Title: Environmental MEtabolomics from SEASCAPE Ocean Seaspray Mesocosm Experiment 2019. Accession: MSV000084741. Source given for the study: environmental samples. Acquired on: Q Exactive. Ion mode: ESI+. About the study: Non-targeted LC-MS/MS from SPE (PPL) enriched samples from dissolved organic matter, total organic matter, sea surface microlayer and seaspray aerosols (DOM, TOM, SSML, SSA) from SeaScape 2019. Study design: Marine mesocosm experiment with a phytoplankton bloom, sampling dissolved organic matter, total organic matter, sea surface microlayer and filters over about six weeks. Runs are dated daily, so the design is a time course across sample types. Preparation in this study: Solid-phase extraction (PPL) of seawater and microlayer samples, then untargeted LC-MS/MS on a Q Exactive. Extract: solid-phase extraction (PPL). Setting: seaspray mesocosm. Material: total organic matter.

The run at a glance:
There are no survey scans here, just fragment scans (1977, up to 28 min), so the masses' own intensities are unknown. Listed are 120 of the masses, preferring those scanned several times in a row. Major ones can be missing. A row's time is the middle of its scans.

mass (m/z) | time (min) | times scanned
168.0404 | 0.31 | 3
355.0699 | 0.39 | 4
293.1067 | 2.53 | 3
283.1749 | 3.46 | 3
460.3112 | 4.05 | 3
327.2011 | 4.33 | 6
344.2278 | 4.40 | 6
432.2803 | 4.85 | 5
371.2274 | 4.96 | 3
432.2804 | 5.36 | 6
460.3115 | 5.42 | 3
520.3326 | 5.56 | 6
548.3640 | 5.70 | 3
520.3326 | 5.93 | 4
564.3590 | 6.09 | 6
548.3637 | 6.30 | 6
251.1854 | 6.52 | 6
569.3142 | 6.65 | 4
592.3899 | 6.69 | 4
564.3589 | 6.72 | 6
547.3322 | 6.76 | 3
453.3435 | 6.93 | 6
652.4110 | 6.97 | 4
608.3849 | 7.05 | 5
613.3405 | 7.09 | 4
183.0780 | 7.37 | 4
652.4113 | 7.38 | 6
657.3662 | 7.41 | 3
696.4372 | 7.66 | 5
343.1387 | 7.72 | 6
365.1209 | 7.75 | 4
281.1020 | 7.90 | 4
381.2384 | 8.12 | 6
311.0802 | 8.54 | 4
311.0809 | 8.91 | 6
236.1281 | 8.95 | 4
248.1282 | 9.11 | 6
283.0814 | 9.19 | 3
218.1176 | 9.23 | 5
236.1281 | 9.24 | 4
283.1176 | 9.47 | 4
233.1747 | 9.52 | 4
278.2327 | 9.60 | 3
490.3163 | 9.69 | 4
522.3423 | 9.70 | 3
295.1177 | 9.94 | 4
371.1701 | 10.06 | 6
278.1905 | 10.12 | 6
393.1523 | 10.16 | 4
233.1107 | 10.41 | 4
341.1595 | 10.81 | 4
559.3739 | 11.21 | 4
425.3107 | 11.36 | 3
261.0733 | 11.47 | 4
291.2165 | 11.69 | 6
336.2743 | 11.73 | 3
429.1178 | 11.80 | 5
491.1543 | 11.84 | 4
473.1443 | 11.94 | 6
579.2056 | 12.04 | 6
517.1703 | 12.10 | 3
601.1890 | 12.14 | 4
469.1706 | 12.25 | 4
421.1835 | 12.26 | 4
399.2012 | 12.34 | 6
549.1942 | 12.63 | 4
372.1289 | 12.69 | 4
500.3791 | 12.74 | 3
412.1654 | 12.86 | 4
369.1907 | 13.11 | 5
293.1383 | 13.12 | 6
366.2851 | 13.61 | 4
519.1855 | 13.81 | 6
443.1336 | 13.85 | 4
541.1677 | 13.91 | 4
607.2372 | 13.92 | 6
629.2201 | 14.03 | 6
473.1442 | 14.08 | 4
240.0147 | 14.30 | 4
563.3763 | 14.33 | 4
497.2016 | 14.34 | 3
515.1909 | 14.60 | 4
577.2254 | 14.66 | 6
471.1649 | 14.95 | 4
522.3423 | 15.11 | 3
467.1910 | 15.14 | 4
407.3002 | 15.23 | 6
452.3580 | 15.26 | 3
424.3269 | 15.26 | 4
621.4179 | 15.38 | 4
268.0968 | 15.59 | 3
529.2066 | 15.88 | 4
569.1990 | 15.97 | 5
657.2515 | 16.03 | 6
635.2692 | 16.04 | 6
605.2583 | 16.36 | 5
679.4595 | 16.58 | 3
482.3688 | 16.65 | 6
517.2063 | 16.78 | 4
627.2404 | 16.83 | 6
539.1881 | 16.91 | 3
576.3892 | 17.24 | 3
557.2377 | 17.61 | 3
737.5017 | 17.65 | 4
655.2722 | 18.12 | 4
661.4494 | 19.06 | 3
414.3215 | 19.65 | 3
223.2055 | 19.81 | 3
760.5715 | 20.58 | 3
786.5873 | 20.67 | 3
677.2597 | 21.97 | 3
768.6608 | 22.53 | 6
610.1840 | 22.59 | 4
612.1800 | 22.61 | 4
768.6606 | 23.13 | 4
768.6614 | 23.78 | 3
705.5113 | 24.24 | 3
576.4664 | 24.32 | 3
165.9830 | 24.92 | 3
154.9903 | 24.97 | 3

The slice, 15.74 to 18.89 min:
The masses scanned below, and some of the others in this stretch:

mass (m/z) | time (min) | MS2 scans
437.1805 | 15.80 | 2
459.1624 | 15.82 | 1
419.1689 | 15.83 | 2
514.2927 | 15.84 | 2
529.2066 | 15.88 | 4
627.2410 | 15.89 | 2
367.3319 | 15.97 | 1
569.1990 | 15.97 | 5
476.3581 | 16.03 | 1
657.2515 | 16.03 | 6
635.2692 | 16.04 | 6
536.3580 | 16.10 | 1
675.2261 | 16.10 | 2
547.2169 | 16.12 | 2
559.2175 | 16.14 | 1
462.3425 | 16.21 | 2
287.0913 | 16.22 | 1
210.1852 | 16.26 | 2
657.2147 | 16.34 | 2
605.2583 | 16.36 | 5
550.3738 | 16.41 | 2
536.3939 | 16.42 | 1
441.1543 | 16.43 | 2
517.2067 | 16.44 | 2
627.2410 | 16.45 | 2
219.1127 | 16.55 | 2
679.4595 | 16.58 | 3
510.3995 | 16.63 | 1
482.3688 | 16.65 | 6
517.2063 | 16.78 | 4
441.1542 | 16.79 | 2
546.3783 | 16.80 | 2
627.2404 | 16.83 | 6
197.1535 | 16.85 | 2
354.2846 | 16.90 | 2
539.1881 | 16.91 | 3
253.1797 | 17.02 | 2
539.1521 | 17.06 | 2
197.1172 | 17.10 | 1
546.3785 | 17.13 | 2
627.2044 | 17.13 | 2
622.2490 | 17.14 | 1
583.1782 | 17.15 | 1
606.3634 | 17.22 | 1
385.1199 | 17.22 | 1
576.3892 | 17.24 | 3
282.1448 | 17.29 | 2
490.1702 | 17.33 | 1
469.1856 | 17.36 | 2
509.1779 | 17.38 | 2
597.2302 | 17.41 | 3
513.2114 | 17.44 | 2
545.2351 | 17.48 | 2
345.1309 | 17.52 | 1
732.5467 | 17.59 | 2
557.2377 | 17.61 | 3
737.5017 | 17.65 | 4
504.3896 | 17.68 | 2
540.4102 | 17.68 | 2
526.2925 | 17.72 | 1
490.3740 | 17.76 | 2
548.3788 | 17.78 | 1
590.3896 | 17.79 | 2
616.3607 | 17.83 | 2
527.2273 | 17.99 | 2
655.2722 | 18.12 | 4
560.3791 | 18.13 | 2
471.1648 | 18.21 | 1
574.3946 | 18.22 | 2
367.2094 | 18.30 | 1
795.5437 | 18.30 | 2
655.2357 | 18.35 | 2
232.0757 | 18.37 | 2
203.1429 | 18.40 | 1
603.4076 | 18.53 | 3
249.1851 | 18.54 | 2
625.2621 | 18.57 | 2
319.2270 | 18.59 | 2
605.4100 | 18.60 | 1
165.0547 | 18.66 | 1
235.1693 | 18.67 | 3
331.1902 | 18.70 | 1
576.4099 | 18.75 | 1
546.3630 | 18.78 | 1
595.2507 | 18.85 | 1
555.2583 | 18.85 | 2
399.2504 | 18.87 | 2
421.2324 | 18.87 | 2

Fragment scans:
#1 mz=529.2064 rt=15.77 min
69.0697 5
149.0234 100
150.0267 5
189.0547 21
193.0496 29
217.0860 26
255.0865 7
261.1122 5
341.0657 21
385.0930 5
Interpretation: Ion formula probably C28H33O10+. Confidence 0.75.
Peak formulas, by exact mass:
  341.0657 C18H13O7+ (C10H20O3 lost)
  261.1122 C15H17O4+
  255.0865 C12H15O6+
  217.0860 C13H13O3+
  193.0496 C10H9O4+
  189.0547 C11H9O3+
  149.0234 C8H5O3+
  69.0697 C5H9+

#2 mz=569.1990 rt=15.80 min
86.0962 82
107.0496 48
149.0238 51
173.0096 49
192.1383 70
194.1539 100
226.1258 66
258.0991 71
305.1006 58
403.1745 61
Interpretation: By mass alone: 86.0962 C5H12N+.

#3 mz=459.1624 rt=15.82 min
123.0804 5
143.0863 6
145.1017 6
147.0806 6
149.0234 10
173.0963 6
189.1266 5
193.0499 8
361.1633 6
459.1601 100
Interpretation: Ion formula probably C22H28NaO9+. This scan alone may not settle the call. Confidence 0.81.
Peak formulas, by exact mass:
  459.1601 precursor
  193.0499 C10H9O4+
  189.1266 C13H17O+
  173.0963 C12H13O+
  149.0234 C8H5O3+
  147.0806 C10H11O+
  145.1017 C11H13+
  143.0863 C11H11+
  123.0804 C8H11O+
Possible structures for C22H28O9 [M+Na]+ (probability):
  CC=C(C)C(=O)OCC(COC(=O)C(=CC)C(=O)O)c1cc(OC)c(OC)c(OC)c1 (in silico): 8%
  C=C(C(=O)OC)C(OC(=O)OC(C)(C)C)c1cccc(OC)c1OCC=CC(=O)OC: 3%
  none of these: 89%

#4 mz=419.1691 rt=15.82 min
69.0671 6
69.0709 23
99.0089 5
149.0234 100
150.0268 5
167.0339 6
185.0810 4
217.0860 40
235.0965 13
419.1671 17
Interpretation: Ion formula probably C22H27O8+. Confidence 0.66.
Peak formulas, by exact mass:
  419.1671 precursor
  235.0965 C13H15O4+ (C9H12O4 lost)
  217.0860 C13H13O3+
  167.0339 C8H7O4+
  149.0234 C8H5O3+

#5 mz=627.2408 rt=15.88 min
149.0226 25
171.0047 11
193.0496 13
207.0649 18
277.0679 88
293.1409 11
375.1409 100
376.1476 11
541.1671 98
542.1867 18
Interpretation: Likely formula C31H40O12 ([M+Na]+, ion C31H40NaO12+). Confidence 0.82.
Peak formulas, by exact mass:
  541.1671 C26H30NaO11+ (C5H10O lost)
  375.1409 C18H24NaO7+
  277.0679 C12H14NaO6+
  207.0649 C11H11O4+
  193.0496 C10H9O4+
  149.0226 C8H5O3+

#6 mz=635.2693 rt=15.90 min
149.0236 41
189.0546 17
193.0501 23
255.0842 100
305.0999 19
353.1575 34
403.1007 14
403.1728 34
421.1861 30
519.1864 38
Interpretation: Composition C32H43O13+; not identified further. Another ion of the same compound would help confirm this.

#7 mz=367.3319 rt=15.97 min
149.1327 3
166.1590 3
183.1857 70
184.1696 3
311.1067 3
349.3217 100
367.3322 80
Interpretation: [M+H]+ of C22H42N2O2, probably 1,13-diazacyclotetracosane-2,14-dione, O=C1CCCCCCCCCCNC(=O)CCCCCCCCCCN1. Confidence 0.77. Class: Lactams.
Peak formulas, by exact mass:
  367.3322 precursor
  349.3217 C22H41N2O+ (H2O lost)
  183.1857 C11H23N2+ (C11H20O2 lost)
Possible structures for C22H42N2O2 [M+H]+ (probability):
  1,13-diazacyclotetracosane-2,14-dione, O=C1CCCCCCCCCCNC(=O)CCCCCCCCCCN1: 77%
  none of these: 23%

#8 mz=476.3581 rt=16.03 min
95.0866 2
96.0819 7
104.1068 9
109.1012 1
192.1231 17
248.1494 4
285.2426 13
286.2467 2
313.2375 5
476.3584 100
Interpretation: Ion formula probably C25H50NO7+. Confidence 0.61.
Peak formulas, by exact mass:
  476.3584 precursor
  313.2375 C18H33O4+ (C7H17NO3 lost)
  285.2426 C17H33O3+ (C8H17NO4 lost)
  248.1494 C11H22NO5+
  192.1231 C8H18NO4+
  109.1012 C8H13+
  104.1068 C5H14NO+
Possible structures for C25H49NO7 [M+H]+ (probability):
  CCCCCCCCCCCCCC(=O)OCC(O)COCC(OCC[N+](C)(C)C)C(=O)[O-] (in silico): 15%
  none of these: 85%

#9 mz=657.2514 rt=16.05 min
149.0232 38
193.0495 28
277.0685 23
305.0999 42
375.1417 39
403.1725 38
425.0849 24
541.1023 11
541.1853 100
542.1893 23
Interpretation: Likely formula C32H42O13 ([M+Na]+, ion C32H42NaO13+). Confidence 0.80.
Peak formulas, by exact mass:
  425.0849 C20H18NaO9+
  403.1725 C20H28NaO7+
  375.1417 C18H24NaO7+
  305.0999 C14H18NaO6+
  277.0685 C12H14NaO6+
  193.0495 C10H9O4+
  149.0232 C8H5O3+

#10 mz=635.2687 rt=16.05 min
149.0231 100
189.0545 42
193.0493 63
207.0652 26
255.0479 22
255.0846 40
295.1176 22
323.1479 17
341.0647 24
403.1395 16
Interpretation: Elutes with scan 9, and together they fit one molecule, C32H42O13, as [M+Na]+ there and [M+H]+ here. So this ion is probably C32H43O13+.
Peak formulas, by exact mass:
  403.1395 C21H23O8+
  341.0647 C18H13O7+
  323.1479 C17H23O6+
  295.1176 C15H19O6+
  207.0652 C11H11O4+
  193.0493 C10H9O4+
  189.0545 C11H9O3+
  149.0231 C8H5O3+

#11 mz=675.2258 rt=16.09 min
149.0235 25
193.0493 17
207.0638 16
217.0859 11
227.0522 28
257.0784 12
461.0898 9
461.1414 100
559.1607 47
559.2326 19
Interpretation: Ion formula probably C31H40NaO15+. Confidence 0.51.
Peak formulas, by exact mass:
  461.1414 C21H26NaO10+
  461.0898 C16H22NaO14+
  257.0784 C13H14NaO4+
  227.0522 C8H12NaO6+
  217.0859 C13H13O3+
  193.0493 C10H9O4+
  149.0235 C8H5O3+

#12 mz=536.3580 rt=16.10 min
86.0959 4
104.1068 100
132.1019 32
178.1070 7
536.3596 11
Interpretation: Level 4: C30H50NO7+.
Peak formulas, by exact mass:
  536.3596 precursor
  178.1070 C7H16NO4+
  132.1019 C6H14NO2+
  104.1068 C5H14NO+

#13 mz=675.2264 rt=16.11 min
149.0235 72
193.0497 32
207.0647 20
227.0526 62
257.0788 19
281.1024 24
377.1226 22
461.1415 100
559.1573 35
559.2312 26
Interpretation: Likely formula C31H40O15 ([M+Na]+, ion C31H40NaO15+). This scan alone may not settle the call. Confidence 0.82.
Peak formulas, by exact mass:
  461.1415 C21H26NaO10+
  377.1226 C19H21O8+
  281.1024 C14H17O6+
  257.0788 C13H14NaO4+
  227.0526 C8H12NaO6+
  207.0647 C11H11O4+
  193.0497 C10H9O4+
  149.0235 C8H5O3+

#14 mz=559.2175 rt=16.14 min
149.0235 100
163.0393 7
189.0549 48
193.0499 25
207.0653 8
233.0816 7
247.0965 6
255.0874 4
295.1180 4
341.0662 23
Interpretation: Ion formula probably C29H35O11+. Confidence 0.68.
Peak formulas, by exact mass:
  341.0662 C18H13O7+
  295.1180 C15H19O6+
  247.0965 C14H15O4+
  233.0816 C13H13O4+
  207.0653 C11H11O4+
  193.0499 C10H9O4+
  189.0549 C11H9O3+
  163.0393 C9H7O3+
  149.0235 C8H5O3+

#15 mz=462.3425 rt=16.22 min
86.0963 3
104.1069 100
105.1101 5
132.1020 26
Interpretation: [M+H]+ of C24H47NO7; a weak lead is LDGCC 14:0, CCCCCCCCCCCCCC(=O)OCC(O)COC(OCC[N+](C)(C)C)C(=O)[O-] or something close to it. Confidence 0.63.
Peak formulas, by exact mass:
  132.1020 C6H14NO2+
  104.1069 C5H14NO+

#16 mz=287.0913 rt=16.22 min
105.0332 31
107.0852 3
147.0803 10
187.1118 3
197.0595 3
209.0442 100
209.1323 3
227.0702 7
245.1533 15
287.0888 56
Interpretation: Precursor loses C6H6 to 209.0442. Formula candidates: C16H15O5+, score 0.84. Top candidate: [M+H]+ of C16H14O5. Assuming C16H15O5+: fragment formulas: 227.0702 C14H11O3+, 209.0442 C10H9O5+, 147.0803 C10H11O+, 105.0332 C7H5O+.

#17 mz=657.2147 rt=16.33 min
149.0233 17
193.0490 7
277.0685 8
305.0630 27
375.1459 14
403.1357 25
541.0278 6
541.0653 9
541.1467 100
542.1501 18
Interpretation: Likely formula C31H38O14 ([M+Na]+, ion C31H38NaO14+). This scan alone may not settle the call. Confidence 0.75.
Peak formulas, by exact mass:
  403.1357 C19H24NaO8+
  305.0630 C13H14NaO7+
  277.0685 C12H14NaO6+
  193.0490 C10H9O4+
  149.0233 C8H5O3+

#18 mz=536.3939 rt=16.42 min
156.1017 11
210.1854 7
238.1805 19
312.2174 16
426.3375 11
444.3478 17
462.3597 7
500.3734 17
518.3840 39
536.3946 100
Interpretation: Ion formula probably C31H54NO6+. Confidence 0.81.
Peak formulas, by exact mass:
  536.3946 precursor
  518.3840 C31H52NO5+ (H2O lost)
  500.3734 C31H50NO4+ (2 H2O lost)
  444.3478 C28H46NO3+ (C3H8O3 lost)
  426.3375 C28H44NO2+
  312.2174 C17H30NO4+
  238.1805 C14H24NO2+
  210.1854 C13H24NO+
  156.1017 C8H14NO2+

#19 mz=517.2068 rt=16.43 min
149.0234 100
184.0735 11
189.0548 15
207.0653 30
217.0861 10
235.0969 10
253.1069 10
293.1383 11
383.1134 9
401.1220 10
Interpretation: Likely formula C27H32O10 ([M+H]+, ion C27H33O10+). Confidence 0.72.
Peak formulas, by exact mass:
  401.1220 C21H21O8+ (C6H12O2 lost)
  383.1134 C21H19O7+ (C6H14O3 lost)
  293.1383 C16H21O5+
  253.1069 C13H17O5+
  235.0969 C13H15O4+
  217.0861 C13H13O3+
  207.0653 C11H11O4+
  189.0548 C11H9O3+
  149.0234 C8H5O3+

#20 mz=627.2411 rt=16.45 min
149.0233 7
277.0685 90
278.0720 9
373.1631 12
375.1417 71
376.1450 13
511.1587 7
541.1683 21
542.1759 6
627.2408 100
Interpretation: Likely formula C31H40O12 ([M+Na]+, ion C31H40NaO12+). Confidence 0.89.
Peak formulas, by exact mass:
  627.2408 precursor
  541.1683 C26H30NaO11+ (C5H10O lost)
  511.1587 C25H28NaO10+ (C6H12O2 lost)
  375.1417 C18H24NaO7+
  277.0685 C12H14NaO6+
  149.0233 C8H5O3+

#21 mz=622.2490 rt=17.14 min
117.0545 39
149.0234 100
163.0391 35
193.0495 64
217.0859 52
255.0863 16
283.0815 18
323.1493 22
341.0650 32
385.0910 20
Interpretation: Likely formula C30H36O13 ([M+NH4]+, ion C30H40NO13+). Confidence 0.95. Class: Carboxylic acids and derivatives.
Peak formulas, by exact mass:
  385.0910 C20H17O8+
  341.0650 C18H13O7+
  323.1493 C17H23O6+
  283.0815 C13H15O7+
  255.0863 C12H15O6+
  217.0859 C13H13O3+
  193.0495 C10H9O4+
  163.0391 C9H7O3+
  149.0234 C8H5O3+
  117.0545 C5H9O3+

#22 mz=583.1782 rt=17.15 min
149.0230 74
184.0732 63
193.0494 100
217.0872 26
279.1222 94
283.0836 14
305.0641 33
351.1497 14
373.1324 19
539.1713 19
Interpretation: Level 4: C23H30ClF3N4O8 | [M+H]+.
Peak formulas, by exact mass:
  539.1713 C21H30ClF2N4O8+ (C2HF lost)

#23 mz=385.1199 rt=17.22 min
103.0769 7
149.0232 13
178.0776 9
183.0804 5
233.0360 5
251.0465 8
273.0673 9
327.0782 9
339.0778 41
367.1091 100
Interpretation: Likely formula C21H21O5P ([M+H]+, ion C21H22O5P+). Confidence 0.95. Class: Organic phosphoric acids and derivatives.
Peak formulas, by exact mass:
  367.1091 C21H20O4P+ (H2O lost)
  339.0778 C19H16O4P+ (C2H6O lost)
  327.0782 C18H16O4P+ (C3H6O lost)
  273.0673 C15H14O3P+ (C6H8O2 lost)
  251.0465 C12H12O4P+ (C9H10O lost)
  233.0360 C12H10O3P+ (C9H12O2 lost)
  183.0804 C13H11O+

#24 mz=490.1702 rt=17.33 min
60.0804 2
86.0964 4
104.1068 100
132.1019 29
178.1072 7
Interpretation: Ion formula probably C24H28NO10+. Another ion of the same compound would help confirm this. Confidence 0.69.
Peak formulas, by exact mass:
  178.1072 C7H16NO4+

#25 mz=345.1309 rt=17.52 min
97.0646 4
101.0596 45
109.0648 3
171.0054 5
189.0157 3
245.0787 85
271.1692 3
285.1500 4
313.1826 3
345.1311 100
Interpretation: Composition C17H22NaO6+; not identified further. Confidence 0.99. Class: Benzene and substituted derivatives. Possibly formed in the source.
Peak formulas, by exact mass:
  345.1311 precursor
  245.0787 C12H14NaO4+ (C5H8O2 lost)
  101.0596 C5H9O2+
  97.0646 C6H9O+

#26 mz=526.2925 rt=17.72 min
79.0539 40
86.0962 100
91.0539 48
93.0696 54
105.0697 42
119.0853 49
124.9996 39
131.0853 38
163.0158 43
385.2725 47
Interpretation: Composition C27H45NO7P+; not identified further. Confidence 0.96. Class: Glycerophospholipids.
Peak formulas, by exact mass:
  385.2725 C25H37O3+ (C2H8NO4P lost)
  163.0158 C5H8O4P+
  131.0853 C10H11+
  124.9996 C2H6O4P+
  119.0853 C9H11+
  105.0697 C8H9+
  93.0696 C7H9+
  91.0539 C7H7+
  86.0962 C5H12N+
  79.0539 C6H7+

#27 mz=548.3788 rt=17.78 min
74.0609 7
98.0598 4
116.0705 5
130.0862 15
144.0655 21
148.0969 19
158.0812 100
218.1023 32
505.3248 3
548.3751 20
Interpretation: Formula candidates: C28H54NO9+, score 0.70. Assuming C28H54NO9+: assigned ions: 218.1023 C9H16NO5+, 158.0812 C7H12NO3+, 148.0969 C6H14NO3+, 144.0655 C6H10NO3+, 130.0862 C6H12NO2+, 116.0705 C5H10NO2+, 74.0609 C3H8NO+.

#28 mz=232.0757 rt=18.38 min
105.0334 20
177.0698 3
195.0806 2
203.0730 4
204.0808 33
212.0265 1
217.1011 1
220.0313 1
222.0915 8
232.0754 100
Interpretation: [M+H-H2O]+ of C16H11NO2, probably 2-Cyano-3,3-diphenylacrylic acid, N#CC(C(=O)O)=C(c1ccccc1)c1ccccc1. Confidence 0.80. Class: Benzene and substituted derivatives.
Peak formulas, by exact mass:
  232.0754 precursor
  204.0808 C15H10N+ (CO lost)
  203.0730 C15H9N+•
  177.0698 C14H9+ (C2HNO lost)
  105.0334 C7H5O+ (C9H5N lost)
Possible structures for C16H11NO2 [M+H-H2O]+ (probability):
  2-Cyano-3,3-diphenylacrylic acid, N#CC(C(=O)O)=C(c1ccccc1)c1ccccc1: 80%
  none of these: 20%

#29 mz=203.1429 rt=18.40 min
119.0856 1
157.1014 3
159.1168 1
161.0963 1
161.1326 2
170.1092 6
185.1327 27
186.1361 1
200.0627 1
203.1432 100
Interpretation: Composition C14H19O+; not identified further. Confidence 1.00.
Peak formulas, by exact mass:
  203.1432 precursor
  185.1327 C14H17+ (H2O lost)
  170.1092 C13H14+•
  161.1326 C12H17+ (C2H2O lost)
  157.1014 C12H13+ (C2H6O lost)
  119.0856 C9H11+ (C5H8O lost)

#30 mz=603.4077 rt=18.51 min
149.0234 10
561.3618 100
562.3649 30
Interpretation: Composition C30H60NaO10+; not identified further. Confidence 0.94. Class: Organooxygen compounds. Another ion of the same compound would help confirm this.
Peak formulas, by exact mass:
  561.3618 C27H54NaO10+ (C3H6 lost)
  149.0234 C8H5O3+

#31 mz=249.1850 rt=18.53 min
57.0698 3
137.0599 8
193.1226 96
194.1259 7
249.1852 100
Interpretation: [M+H]+ of C16H24O2, probably 3',5'-Bis(tert-butyl)-4'-hydroxyacetophenone, CC(=O)c1cc(C(C)(C)C)c(O)c(C(C)(C)C)c1. Confidence 0.75.
Peak formulas, by exact mass:
  249.1852 precursor
  193.1226 C12H17O2+ (*c1cc(C(C)=O)cc(C(C)(C)C)c1O)
  137.0599 C8H9O2+ (C8H16 lost)
Possible structures for C16H24O2 [M+H]+ (probability):
  3',5'-Bis(tert-butyl)-4'-hydroxyacetophenone, CC(=O)c1cc(C(C)(C)C)c(O)c(C(C)(C)C)c1: 75%
  1-(3,5-ditert-butyl-2-hydroxyphenyl)ethanone, CC(=O)c1cc(C(C)(C)C)cc(C(C)(C)C)c1O: 3%
  7-tert-butyl-2,2,8-trimethyl-3,4-dihydrochromen-6-ol, Cc1c2c(cc(O)c1C(C)(C)C)CCC(C)(C)O2: 3%
  none of these: 19%

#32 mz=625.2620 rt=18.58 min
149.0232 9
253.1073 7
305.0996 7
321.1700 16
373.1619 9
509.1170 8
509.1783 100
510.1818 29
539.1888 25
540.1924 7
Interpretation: Likely formula C32H42O11 ([M+Na]+, ion C32H42NaO11+). Confidence 0.86.
Peak formulas, by exact mass:
  539.1888 C27H32NaO10+ (C5H10O lost)
  509.1783 C26H30NaO9+ (C6H12O2 lost)
  373.1619 C19H26NaO6+
  321.1700 C18H25O5+
  305.0996 C14H18NaO6+
  253.1073 C13H17O5+
  149.0232 C8H5O3+

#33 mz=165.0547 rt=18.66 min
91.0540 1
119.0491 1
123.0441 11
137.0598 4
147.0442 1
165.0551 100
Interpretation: Composition C9H9O3+; not identified further. Confidence 1.00.
Peak formulas, by exact mass:
  165.0551 precursor
  147.0442 C9H7O2+ (H2O lost)
  137.0598 C8H9O2+ (CO lost)
  123.0441 C7H7O2+ (C2H2O lost)
  119.0491 C8H7O+ (CH2O2 lost)
  91.0540 C7H7+ (C2H2O3 lost)

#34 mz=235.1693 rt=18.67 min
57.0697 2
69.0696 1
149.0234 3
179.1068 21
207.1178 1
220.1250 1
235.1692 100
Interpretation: [M+H]+ of C15H22O2, probably 3,5-Ditert-butyl-4-hydroxybenzaldehyde, CC(C)(C)c1cc(C=O)cc(C(C)(C)C)c1O. Confidence 0.73.
Peak formulas, by exact mass:
  235.1692 precursor
  179.1068 C11H15O2+ (*c1cc(C=O)cc(C(C)(C)C)c1O)
  57.0697 C4H9+ (*C(C)(C)C)
Possible structures for C15H22O2 [M+H]+ (probability):
  3,5-Ditert-butyl-4-hydroxybenzaldehyde, CC(C)(C)c1cc(C=O)cc(C(C)(C)C)c1O: 73%
  3,5-Di-tert-butylsalicylaldehyde, CC(C)(C)c1cc(C=O)c(O)c(C(C)(C)C)c1: 19%
  none of these: 8%

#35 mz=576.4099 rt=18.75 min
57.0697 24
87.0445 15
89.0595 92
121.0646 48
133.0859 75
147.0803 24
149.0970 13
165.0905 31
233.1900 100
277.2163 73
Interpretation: Composition C30H58NO9+; not identified further. Confidence 1.00.
Peak formulas, by exact mass:
  277.2163 C18H29O2+
  233.1900 C16H25O+
  165.0905 C10H13O2+
  149.0970 C10H13O+
  147.0803 C10H11O+
  133.0859 C6H13O3+
  121.0646 C8H9O+
  89.0595 C4H9O2+
  87.0445 C4H7O2+
  57.0697 C4H9+

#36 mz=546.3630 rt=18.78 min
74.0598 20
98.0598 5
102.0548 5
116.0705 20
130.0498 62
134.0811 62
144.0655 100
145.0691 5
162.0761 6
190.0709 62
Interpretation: Ion formula probably C28H52NO9+. Confidence 0.51.
Peak formulas, by exact mass:
  190.0709 C7H12NO5+
  162.0761 C6H12NO4+
  144.0655 C6H10NO3+
  134.0811 C5H12NO3+
  130.0498 C5H8NO3+
  116.0705 C5H10NO2+
  102.0548 C4H8NO2+
  98.0598 C5H8NO+
  74.0598 C3H8NO+

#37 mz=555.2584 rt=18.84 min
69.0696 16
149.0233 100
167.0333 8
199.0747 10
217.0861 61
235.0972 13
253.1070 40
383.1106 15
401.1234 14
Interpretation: Ion formula probably C31H39O9+. Another ion of the same compound would help confirm this. Confidence 0.75.
Peak formulas, by exact mass:
  401.1234 C21H21O8+ (C10H18O lost)
  253.1070 C13H17O5+
  235.0972 C13H15O4+
  217.0861 C13H13O3+
  199.0747 C13H11O2+
  167.0333 C8H7O4+
  149.0233 C8H5O3+
  69.0696 C5H9+

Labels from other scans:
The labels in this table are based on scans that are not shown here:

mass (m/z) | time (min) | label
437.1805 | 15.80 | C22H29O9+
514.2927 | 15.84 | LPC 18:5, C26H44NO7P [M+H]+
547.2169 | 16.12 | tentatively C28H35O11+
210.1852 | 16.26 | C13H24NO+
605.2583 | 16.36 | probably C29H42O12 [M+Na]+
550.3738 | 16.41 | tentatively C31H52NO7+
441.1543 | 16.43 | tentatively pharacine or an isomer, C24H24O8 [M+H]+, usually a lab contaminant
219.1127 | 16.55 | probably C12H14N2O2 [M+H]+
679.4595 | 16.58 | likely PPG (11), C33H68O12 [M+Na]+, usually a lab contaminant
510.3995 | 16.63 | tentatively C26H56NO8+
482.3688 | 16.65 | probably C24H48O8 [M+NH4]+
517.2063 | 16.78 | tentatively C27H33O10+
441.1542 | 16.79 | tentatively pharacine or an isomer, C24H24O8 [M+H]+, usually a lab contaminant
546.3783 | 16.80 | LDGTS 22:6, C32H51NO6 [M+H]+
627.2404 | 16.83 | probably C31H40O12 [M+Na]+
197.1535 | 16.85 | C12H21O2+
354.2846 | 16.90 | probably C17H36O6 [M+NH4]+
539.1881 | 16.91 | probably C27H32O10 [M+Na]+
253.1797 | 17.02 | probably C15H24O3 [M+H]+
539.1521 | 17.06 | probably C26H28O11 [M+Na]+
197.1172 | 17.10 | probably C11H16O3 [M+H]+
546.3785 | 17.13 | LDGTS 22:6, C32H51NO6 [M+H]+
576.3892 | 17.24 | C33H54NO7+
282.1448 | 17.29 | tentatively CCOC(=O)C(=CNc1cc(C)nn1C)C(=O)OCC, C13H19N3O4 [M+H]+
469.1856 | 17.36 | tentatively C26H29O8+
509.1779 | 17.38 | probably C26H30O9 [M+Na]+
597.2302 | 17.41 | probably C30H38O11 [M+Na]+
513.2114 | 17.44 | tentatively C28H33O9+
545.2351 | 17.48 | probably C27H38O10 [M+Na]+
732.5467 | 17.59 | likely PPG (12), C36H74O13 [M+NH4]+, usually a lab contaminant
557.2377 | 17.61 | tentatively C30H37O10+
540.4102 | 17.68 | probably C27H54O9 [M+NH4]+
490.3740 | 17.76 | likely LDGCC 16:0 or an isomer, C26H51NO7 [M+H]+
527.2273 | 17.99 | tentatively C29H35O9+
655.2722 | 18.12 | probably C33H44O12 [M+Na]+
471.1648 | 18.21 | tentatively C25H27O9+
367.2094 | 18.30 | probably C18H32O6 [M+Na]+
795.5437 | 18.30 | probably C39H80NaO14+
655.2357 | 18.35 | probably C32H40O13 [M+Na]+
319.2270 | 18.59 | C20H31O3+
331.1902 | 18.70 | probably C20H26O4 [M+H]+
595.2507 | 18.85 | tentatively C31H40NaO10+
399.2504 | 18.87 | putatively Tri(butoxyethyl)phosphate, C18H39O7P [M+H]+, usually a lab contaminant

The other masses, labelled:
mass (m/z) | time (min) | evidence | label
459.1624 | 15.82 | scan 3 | tentatively C22H28NaO9+
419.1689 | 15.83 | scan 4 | tentatively C22H27O8+
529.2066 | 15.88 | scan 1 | tentatively C28H33O10+
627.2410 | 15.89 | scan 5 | probably C31H40O12 [M+Na]+
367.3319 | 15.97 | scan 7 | likely 1,13-diazacyclotetracosane-2,14-dione, C22H42N2O2 [M+H]+, usually a lab contaminant
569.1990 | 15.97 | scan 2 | unknown
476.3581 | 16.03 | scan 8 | tentatively C25H50NO7+
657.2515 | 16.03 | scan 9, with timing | probably [M+Na]+ of the molecule that gives 635.2692 (C32H42O13)
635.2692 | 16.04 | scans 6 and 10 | probably C32H42O13 [M+H]+
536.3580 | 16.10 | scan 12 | C30H50NO7+
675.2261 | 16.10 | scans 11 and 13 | probably C31H40O15 [M+Na]+
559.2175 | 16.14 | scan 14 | tentatively C29H35O11+
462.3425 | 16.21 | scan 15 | tentatively LDGCC 14:0 or an isomer, C24H47NO7 [M+H]+
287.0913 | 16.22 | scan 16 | unknown
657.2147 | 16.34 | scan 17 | probably C31H38O14 [M+Na]+
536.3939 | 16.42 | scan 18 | tentatively C31H54NO6+
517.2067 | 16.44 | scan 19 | probably C27H32O10 [M+H]+
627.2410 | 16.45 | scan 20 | probably C31H40O12 [M+Na]+
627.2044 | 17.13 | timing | probably [M+Na]+ of the molecule that gives 622.2490 (C30H36O13)
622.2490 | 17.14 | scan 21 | probably C30H36O13 [M+NH4]+
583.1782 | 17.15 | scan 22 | probably C23H30ClF3N4O8 [M+H]+
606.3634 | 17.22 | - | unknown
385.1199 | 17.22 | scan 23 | probably C21H21O5P [M+H]+
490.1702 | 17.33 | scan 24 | tentatively C24H28NO10+
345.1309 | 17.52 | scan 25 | C17H22NaO6+
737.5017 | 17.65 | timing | probably [M+Na]+ of the molecule that gives 732.5467 (likely PPG (12)), usually a lab contaminant
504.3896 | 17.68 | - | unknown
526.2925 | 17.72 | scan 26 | C27H45NO7P+
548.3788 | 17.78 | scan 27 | unknown
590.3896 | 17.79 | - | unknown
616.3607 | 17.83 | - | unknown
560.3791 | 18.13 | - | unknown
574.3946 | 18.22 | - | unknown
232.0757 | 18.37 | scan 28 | likely 2-Cyano-3,3-diphenylacrylic acid, C16H11NO2 [M+H-H2O]+
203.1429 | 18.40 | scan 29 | C14H19O+
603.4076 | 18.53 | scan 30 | probably C30H60NaO10+
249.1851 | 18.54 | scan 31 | likely 3',5'-Bis(tert-butyl)-4'-hydroxyacetophenone, C16H24O2 [M+H]+, usually a lab contaminant
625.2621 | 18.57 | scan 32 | probably C32H42O11 [M+Na]+
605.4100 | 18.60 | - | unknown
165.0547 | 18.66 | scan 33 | C9H9O3+
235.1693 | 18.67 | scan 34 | likely 3,5-Ditert-butyl-4-hydroxybenzaldehyde, C15H22O2 [M+H]+, usually a lab contaminant
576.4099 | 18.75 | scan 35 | C30H58NO9+
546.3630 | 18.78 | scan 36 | tentatively C28H52NO9+
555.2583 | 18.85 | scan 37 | tentatively C31H39O9+
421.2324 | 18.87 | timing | probably [M+Na]+ of the molecule that gives 399.2504 (putatively Tri(butoxyethyl)phosphate), usually a lab contaminant

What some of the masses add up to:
- At 16.04 min, 2 masses probably come from one molecule, C32H42O13: 635.2692 [M+H]+ and 657.2515 [M+Na]+.
- At 17.14 min, 2 masses probably come from one molecule, C30H36O13: 622.2490 [M+NH4]+ and 627.2044 [M+Na]+.
- At 17.59 min, 2 masses probably come from one molecule, likely PPG (12) (C36H74O13), usually a lab contaminant: 732.5467 [M+NH4]+ and 737.5017 [M+Na]+.
- At 18.87 min, 2 masses probably come from one molecule, putatively Tri(butoxyethyl)phosphate (C18H39O7P), usually a lab contaminant: 399.2504 [M+H]+ and 421.2324 [M+Na]+.